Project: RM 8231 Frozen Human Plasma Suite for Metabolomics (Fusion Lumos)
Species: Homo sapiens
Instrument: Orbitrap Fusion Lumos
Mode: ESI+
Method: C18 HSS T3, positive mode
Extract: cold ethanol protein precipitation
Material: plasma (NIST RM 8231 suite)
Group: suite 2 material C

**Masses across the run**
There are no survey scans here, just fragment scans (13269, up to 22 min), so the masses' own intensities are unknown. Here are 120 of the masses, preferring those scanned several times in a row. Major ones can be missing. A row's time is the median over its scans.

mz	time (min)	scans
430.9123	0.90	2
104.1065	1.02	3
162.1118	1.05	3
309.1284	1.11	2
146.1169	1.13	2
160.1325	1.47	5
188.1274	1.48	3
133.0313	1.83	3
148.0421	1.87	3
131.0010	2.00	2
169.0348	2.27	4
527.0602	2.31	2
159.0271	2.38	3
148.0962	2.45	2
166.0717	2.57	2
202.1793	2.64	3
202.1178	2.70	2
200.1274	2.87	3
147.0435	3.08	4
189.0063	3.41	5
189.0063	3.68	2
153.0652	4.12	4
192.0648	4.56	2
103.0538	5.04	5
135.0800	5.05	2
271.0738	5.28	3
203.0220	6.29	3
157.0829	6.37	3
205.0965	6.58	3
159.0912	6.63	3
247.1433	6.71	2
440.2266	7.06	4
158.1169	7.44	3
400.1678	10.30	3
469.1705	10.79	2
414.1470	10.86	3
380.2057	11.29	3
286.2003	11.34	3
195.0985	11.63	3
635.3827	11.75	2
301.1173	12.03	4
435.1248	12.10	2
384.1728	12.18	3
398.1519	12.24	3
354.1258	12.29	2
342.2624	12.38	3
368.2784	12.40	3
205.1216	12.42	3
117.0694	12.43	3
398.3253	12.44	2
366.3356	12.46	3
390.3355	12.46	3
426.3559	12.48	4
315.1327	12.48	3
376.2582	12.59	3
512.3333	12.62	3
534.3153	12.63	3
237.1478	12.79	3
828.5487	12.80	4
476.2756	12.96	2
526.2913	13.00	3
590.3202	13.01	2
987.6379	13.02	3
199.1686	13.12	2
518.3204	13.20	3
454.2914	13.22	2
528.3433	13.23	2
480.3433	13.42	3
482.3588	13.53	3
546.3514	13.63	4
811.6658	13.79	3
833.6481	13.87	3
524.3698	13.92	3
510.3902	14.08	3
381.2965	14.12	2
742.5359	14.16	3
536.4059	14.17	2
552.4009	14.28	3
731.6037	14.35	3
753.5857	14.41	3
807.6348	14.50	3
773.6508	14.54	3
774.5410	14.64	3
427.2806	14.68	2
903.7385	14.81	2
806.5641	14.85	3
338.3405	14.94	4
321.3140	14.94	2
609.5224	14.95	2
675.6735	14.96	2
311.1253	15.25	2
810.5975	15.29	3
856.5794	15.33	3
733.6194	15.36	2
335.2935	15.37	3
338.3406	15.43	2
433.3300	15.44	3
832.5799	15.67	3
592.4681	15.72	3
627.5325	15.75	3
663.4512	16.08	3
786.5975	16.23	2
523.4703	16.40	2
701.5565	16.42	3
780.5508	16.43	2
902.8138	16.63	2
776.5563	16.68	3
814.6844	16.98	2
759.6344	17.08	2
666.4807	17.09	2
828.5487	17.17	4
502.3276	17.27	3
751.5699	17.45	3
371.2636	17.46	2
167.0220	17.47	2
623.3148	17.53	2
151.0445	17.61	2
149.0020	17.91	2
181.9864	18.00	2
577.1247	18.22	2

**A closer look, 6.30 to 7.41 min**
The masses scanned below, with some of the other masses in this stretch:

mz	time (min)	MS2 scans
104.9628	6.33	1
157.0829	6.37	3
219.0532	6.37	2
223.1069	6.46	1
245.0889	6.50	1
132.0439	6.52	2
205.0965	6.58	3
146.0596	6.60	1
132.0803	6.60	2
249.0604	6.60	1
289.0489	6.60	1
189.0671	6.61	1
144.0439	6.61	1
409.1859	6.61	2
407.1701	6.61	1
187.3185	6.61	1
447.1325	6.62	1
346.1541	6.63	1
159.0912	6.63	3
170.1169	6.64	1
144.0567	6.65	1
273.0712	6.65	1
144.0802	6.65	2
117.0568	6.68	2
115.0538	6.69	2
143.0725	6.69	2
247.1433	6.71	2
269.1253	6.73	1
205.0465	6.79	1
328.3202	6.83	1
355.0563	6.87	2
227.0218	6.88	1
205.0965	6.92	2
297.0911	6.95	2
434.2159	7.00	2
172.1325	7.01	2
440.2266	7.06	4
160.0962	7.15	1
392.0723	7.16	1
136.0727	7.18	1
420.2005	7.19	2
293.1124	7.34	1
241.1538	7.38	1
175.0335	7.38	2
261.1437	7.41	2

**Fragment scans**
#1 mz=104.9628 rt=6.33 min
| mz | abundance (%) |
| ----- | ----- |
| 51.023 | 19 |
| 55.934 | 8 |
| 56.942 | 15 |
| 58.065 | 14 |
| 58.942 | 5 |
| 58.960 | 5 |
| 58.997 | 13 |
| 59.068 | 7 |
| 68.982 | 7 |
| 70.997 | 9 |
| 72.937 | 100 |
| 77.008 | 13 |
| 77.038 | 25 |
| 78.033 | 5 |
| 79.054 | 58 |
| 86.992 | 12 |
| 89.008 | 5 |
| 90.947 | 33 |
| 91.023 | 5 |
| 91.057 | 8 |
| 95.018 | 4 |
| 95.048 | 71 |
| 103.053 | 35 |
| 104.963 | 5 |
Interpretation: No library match. Formula: undetermined. Losses from the precursor: CH4O to 72.937.

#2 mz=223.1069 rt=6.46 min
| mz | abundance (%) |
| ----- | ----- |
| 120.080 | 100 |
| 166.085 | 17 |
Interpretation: Neutral formula C11H14N2O3 ([M+H]+); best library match Glycyl-L-phenylalanine, SMILES c1cccc(CC(NC(=O)CN)C(=O)O)c1. Compound class: Organic acids and derivatives > Carboxylic acids and derivatives.
Peaks: m/z 166.085 C9H12NO2+ from *NC(Cc1ccccc1)C(=O)O | m/z 120.080 C8H10N+ phenylalanine immonium

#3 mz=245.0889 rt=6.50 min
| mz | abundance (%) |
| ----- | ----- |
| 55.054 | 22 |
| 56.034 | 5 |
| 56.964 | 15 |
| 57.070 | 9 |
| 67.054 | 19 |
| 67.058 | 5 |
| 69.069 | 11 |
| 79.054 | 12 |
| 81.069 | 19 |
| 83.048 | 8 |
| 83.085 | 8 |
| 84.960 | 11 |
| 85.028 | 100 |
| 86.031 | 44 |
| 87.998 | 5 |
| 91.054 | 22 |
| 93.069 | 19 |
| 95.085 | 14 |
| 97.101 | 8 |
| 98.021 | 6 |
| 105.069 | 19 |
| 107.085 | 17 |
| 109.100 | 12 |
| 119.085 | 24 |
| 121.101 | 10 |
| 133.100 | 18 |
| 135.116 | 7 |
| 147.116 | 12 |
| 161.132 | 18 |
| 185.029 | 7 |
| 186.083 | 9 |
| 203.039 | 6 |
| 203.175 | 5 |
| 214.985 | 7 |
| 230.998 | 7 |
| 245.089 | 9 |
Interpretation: Elutes with scan 2, and together they fit one molecule, C11H14N2O3, as [M+H]+ there and [M+Na]+ here. That would make the ion C11H14N2NaO3+.
Peaks: m/z 245.089 precursor | m/z 133.100 C10H13+ | m/z 121.101 C9H13+ | m/z 119.085 C9H11+ | m/z 109.100 C8H13+ | m/z 107.085 C8H11+ | m/z 105.069 C8H9+ | m/z 98.021 C2H5NNaO2+ | m/z 97.101 C7H13+ | m/z 95.085 C7H11+ | m/z 93.069 C7H9+ | m/z 91.054 C7H7+ | m/z 85.028 C4H5O2+ | m/z 83.085 C6H11+ | m/z 83.048 C5H7O+ | m/z 81.069 C6H9+ | m/z 79.054 C6H7+ | m/z 69.069 C5H9+ | m/z 67.054 C5H7+ | m/z 57.070 C4H9+ | m/z 55.054 C4H7+

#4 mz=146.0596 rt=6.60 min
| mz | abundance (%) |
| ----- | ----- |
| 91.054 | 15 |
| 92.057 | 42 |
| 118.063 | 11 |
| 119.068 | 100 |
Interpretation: Ion formula C9H8NO+; adduct and structure open. Possibly formed in the source. Much of the strong signal is not assigned to this ion.

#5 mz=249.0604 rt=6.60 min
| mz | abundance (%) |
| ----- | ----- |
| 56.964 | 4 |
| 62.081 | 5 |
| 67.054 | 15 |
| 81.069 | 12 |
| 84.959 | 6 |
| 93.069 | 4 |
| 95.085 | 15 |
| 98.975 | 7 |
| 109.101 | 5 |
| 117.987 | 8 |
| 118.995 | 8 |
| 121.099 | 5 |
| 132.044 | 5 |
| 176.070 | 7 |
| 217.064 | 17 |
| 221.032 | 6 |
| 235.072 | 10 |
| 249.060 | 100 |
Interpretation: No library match. Formula: undetermined.

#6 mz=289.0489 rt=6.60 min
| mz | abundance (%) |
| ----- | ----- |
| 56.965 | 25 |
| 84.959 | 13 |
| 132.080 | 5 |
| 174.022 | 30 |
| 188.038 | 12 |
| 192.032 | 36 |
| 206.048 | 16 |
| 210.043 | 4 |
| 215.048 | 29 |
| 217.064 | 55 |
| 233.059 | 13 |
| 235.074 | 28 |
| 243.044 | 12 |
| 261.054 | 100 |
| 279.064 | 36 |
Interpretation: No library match. Formula: undetermined. Losses from the precursor: CO to 261.054, CH2O2 to 243.044, C2H2O3 to 215.048.

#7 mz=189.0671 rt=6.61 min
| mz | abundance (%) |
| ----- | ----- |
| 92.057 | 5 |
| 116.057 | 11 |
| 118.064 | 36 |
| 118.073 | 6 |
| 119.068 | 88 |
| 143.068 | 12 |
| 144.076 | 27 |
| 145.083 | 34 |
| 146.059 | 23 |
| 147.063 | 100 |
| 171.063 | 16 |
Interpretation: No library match. Formula: undetermined.

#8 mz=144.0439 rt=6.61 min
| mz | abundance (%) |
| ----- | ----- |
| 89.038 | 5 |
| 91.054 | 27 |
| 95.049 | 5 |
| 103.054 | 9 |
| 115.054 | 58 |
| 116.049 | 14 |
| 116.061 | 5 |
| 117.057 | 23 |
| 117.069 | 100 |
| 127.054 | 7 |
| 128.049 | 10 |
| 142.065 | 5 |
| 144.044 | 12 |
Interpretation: Best ion formula, uncertain: C9H6NO+. The call may need more than this one scan.

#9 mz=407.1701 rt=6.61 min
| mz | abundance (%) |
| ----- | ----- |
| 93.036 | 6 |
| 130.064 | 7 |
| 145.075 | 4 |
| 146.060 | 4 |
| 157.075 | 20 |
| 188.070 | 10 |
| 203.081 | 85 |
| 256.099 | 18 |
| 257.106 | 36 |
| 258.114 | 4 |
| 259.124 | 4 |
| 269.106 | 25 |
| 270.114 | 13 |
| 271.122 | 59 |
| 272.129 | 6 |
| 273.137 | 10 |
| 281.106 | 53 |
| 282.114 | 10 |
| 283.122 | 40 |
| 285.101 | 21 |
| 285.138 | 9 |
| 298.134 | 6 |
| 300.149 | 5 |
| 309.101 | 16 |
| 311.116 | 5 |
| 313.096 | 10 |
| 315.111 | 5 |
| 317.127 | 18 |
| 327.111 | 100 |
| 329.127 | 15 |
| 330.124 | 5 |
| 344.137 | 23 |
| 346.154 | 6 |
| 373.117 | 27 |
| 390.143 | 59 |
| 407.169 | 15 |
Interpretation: Likely formula C22H22N4O4 ([M+H]+, ion C22H23N4O4+). (p = 0.80).
Peaks: m/z 407.169 precursor | m/z 390.143 C22H20N3O4+ loss of NH3 | m/z 344.137 C21H18N3O2+ loss of CH5NO2 | m/z 327.111 C21H15N2O2+ | m/z 317.127 C20H17N2O2+ loss of C2H6N2O2 | m/z 315.111 C20H15N2O2+ loss of C2H8N2O2 | m/z 311.116 C21H15N2O+ | m/z 309.101 C21H13N2O+ | m/z 285.101 C19H13N2O+ | m/z 283.122 C20H15N2+ | m/z 281.106 C20H13N2+ | m/z 273.137 C19H17N2+ | m/z 271.122 C19H15N2+ | m/z 270.114 C19H14N2+• | m/z 269.106 C19H13N2+ | m/z 257.106 C18H13N2+ | m/z 203.081 C11H11N2O2+ | m/z 188.070 C11H10NO2+ | m/z 157.075 C10H9N2+ | m/z 146.060 C9H8NO+ | m/z 145.075 C9H9N2+ | m/z 130.064 C9H8N+
Ranked candidates for C22H22N4O4 [M+H]+: NC(Cc1c(-c2[nH]c3ccccc3c2CC(N)C(=O)O)[nH]c2ccccc12)C(=O)O: 0.48 | CC(N)(C(=O)O)c1c(-n2cc(CC(N)C(=O)O)c3ccccc32)[nH]c2ccccc12: 0.08 | something else: 0.44

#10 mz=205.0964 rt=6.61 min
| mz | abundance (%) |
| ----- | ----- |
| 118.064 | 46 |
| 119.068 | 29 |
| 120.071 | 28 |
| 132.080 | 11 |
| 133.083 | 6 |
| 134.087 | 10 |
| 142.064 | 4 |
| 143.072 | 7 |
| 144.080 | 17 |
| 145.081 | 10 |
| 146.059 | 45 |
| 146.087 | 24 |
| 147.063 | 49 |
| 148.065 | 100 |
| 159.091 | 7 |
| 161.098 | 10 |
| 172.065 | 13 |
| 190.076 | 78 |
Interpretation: Ion formula C11H13N2O2+; adduct and structure open. Much of the strong signal is not assigned to this ion.

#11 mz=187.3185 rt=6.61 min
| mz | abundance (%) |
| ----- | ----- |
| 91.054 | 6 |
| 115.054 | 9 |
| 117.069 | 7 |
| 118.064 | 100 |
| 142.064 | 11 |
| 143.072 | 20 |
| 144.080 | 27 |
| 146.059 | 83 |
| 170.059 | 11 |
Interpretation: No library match. Formula: undetermined.

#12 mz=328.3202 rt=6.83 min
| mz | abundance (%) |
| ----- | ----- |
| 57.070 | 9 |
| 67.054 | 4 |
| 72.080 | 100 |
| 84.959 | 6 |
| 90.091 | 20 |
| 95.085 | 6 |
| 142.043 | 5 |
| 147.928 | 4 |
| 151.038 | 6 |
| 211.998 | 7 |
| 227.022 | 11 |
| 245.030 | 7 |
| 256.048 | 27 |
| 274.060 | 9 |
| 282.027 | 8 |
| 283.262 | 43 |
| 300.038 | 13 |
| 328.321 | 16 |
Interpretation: Likely formula C20H41NO2 ([M+H]+, ion C20H42NO2+). (p = 0.91). Likely class: Fatty Acyls. A better scan would help confirm this.
Peaks: m/z 328.321 precursor | m/z 95.085 C7H11+ | m/z 90.091 C4H12NO+ | m/z 72.080 C4H10N+ | m/z 67.054 C5H7+ | m/z 57.070 C4H9+
Ranked candidates for C20H41NO2 [M+H]+: 2-(dimethylamino)ethyl hexadecanoate, CCCCCCCCCCCCCCCC(=O)OCCN(C)C: 0.15 | 1-(dimethylamino)ethyl hexadecanoate, CCCCCCCCCCCCCCCC(=O)OC(C)N(C)C: 0.08 | something else: 0.77

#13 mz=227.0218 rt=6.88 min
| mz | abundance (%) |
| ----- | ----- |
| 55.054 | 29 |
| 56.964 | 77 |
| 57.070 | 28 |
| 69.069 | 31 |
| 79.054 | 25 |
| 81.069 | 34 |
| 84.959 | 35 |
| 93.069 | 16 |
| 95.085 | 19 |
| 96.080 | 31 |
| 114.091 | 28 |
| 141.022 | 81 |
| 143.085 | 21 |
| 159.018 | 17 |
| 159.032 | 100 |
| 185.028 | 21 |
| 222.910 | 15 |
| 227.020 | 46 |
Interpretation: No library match. Formula: undetermined. Losses from the precursor: C3H2O3 to 141.022. Fragments with one fitting formula: 79.054 C6H7+, 69.069 C5H9+, 57.070 C4H9+, 55.054 C4H7+.

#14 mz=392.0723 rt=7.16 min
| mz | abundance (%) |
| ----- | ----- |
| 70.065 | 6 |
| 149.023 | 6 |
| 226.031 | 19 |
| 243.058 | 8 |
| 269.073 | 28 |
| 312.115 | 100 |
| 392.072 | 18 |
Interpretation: Likely formula C17H17N3O4S2 ([M+H]+, ion C17H18N3O4S2+).

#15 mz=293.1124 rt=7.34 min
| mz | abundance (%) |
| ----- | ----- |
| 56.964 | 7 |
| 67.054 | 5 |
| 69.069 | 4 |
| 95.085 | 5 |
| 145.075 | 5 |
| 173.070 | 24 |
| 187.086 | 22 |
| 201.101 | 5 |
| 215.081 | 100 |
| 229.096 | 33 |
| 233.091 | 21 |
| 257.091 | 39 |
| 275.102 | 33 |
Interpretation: Likely formula C14H16N2O5 ([M+H]+, ion C14H17N2O5+). (p = 0.84).
Peaks: m/z 229.096 C13H13N2O2+ loss of CH2O2 + H2O | m/z 215.081 C12H11N2O2+ loss of C2H6O3 | m/z 201.101 C12H13N2O+ loss of C2H4O4 | m/z 187.086 C11H11N2O+ | m/z 173.070 C10H9N2O+ | m/z 145.075 C9H9N2+ | m/z 95.085 C7H11+ | m/z 69.069 C5H9+ | m/z 67.054 C5H7+

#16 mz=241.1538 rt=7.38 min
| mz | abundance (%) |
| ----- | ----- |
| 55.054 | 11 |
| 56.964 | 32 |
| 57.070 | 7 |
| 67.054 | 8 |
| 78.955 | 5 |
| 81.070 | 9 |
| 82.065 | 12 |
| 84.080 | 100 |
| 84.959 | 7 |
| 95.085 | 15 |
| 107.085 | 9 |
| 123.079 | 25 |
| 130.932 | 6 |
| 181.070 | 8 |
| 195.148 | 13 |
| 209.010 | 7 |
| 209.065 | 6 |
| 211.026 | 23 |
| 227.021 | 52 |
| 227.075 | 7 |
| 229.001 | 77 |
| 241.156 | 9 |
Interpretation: Ion formula C12H21N2O3+; adduct and structure open.

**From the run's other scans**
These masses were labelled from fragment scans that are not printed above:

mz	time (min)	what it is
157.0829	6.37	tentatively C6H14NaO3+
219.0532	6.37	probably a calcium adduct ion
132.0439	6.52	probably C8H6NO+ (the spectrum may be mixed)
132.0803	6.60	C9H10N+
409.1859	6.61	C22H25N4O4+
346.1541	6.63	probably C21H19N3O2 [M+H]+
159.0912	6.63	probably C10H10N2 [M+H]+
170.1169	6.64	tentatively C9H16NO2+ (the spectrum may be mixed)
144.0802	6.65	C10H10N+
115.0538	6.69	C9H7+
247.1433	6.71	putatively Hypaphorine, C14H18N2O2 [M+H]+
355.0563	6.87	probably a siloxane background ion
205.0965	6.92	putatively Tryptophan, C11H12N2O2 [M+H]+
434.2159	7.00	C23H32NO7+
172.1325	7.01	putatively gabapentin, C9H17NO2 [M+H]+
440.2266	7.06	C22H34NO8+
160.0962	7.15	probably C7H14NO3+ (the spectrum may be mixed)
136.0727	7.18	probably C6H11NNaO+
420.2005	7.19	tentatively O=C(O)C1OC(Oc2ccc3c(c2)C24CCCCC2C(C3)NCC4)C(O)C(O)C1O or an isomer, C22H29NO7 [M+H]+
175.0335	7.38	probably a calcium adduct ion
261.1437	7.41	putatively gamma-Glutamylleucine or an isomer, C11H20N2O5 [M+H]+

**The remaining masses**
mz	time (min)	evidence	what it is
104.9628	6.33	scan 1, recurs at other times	unlabelled (perhaps background, or a peak's tail)
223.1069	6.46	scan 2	putatively Glycyl-L-phenylalanine, C11H14N2O3 [M+H]+
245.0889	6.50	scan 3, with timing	probably [M+Na]+ of the molecule that gives 223.1069 (putatively Glycyl-L-phenylalanine)
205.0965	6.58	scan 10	probably C11H13N2O2+ (the spectrum may be mixed)
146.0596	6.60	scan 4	probably C9H8NO+ (the spectrum may be mixed)
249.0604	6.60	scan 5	unlabelled
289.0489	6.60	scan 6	unlabelled
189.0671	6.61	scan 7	unlabelled
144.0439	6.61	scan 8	tentatively C9H6NO+
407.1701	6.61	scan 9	probably C22H22N4O4 [M+H]+
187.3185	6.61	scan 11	unlabelled
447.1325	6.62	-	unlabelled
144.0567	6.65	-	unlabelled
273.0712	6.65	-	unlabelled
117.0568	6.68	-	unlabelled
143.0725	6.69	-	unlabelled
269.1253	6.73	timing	probably [M+Na]+ of the molecule that gives 247.1433 (putatively Hypaphorine)
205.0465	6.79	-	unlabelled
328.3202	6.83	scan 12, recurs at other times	probably C20H41NO2 [M+H]+ (perhaps background, or a peak's tail)
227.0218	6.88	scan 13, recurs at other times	unlabelled (perhaps background, or a peak's tail)
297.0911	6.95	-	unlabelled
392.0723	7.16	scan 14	probably C17H17N3O4S2 [M+H]+
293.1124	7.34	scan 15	probably C14H16N2O5 [M+H]+
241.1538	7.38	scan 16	probably C12H21N2O3+

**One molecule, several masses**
- At 6.46 min, 2 masses probably come from one molecule, putatively Glycyl-L-phenylalanine (C11H14N2O3): 223.1069 [M+H]+ and 245.0889 [M+Na]+.
- At 6.71 min, 2 masses probably come from one molecule, putatively Hypaphorine (C14H18N2O2): 247.1433 [M+H]+ and 269.1253 [M+Na]+.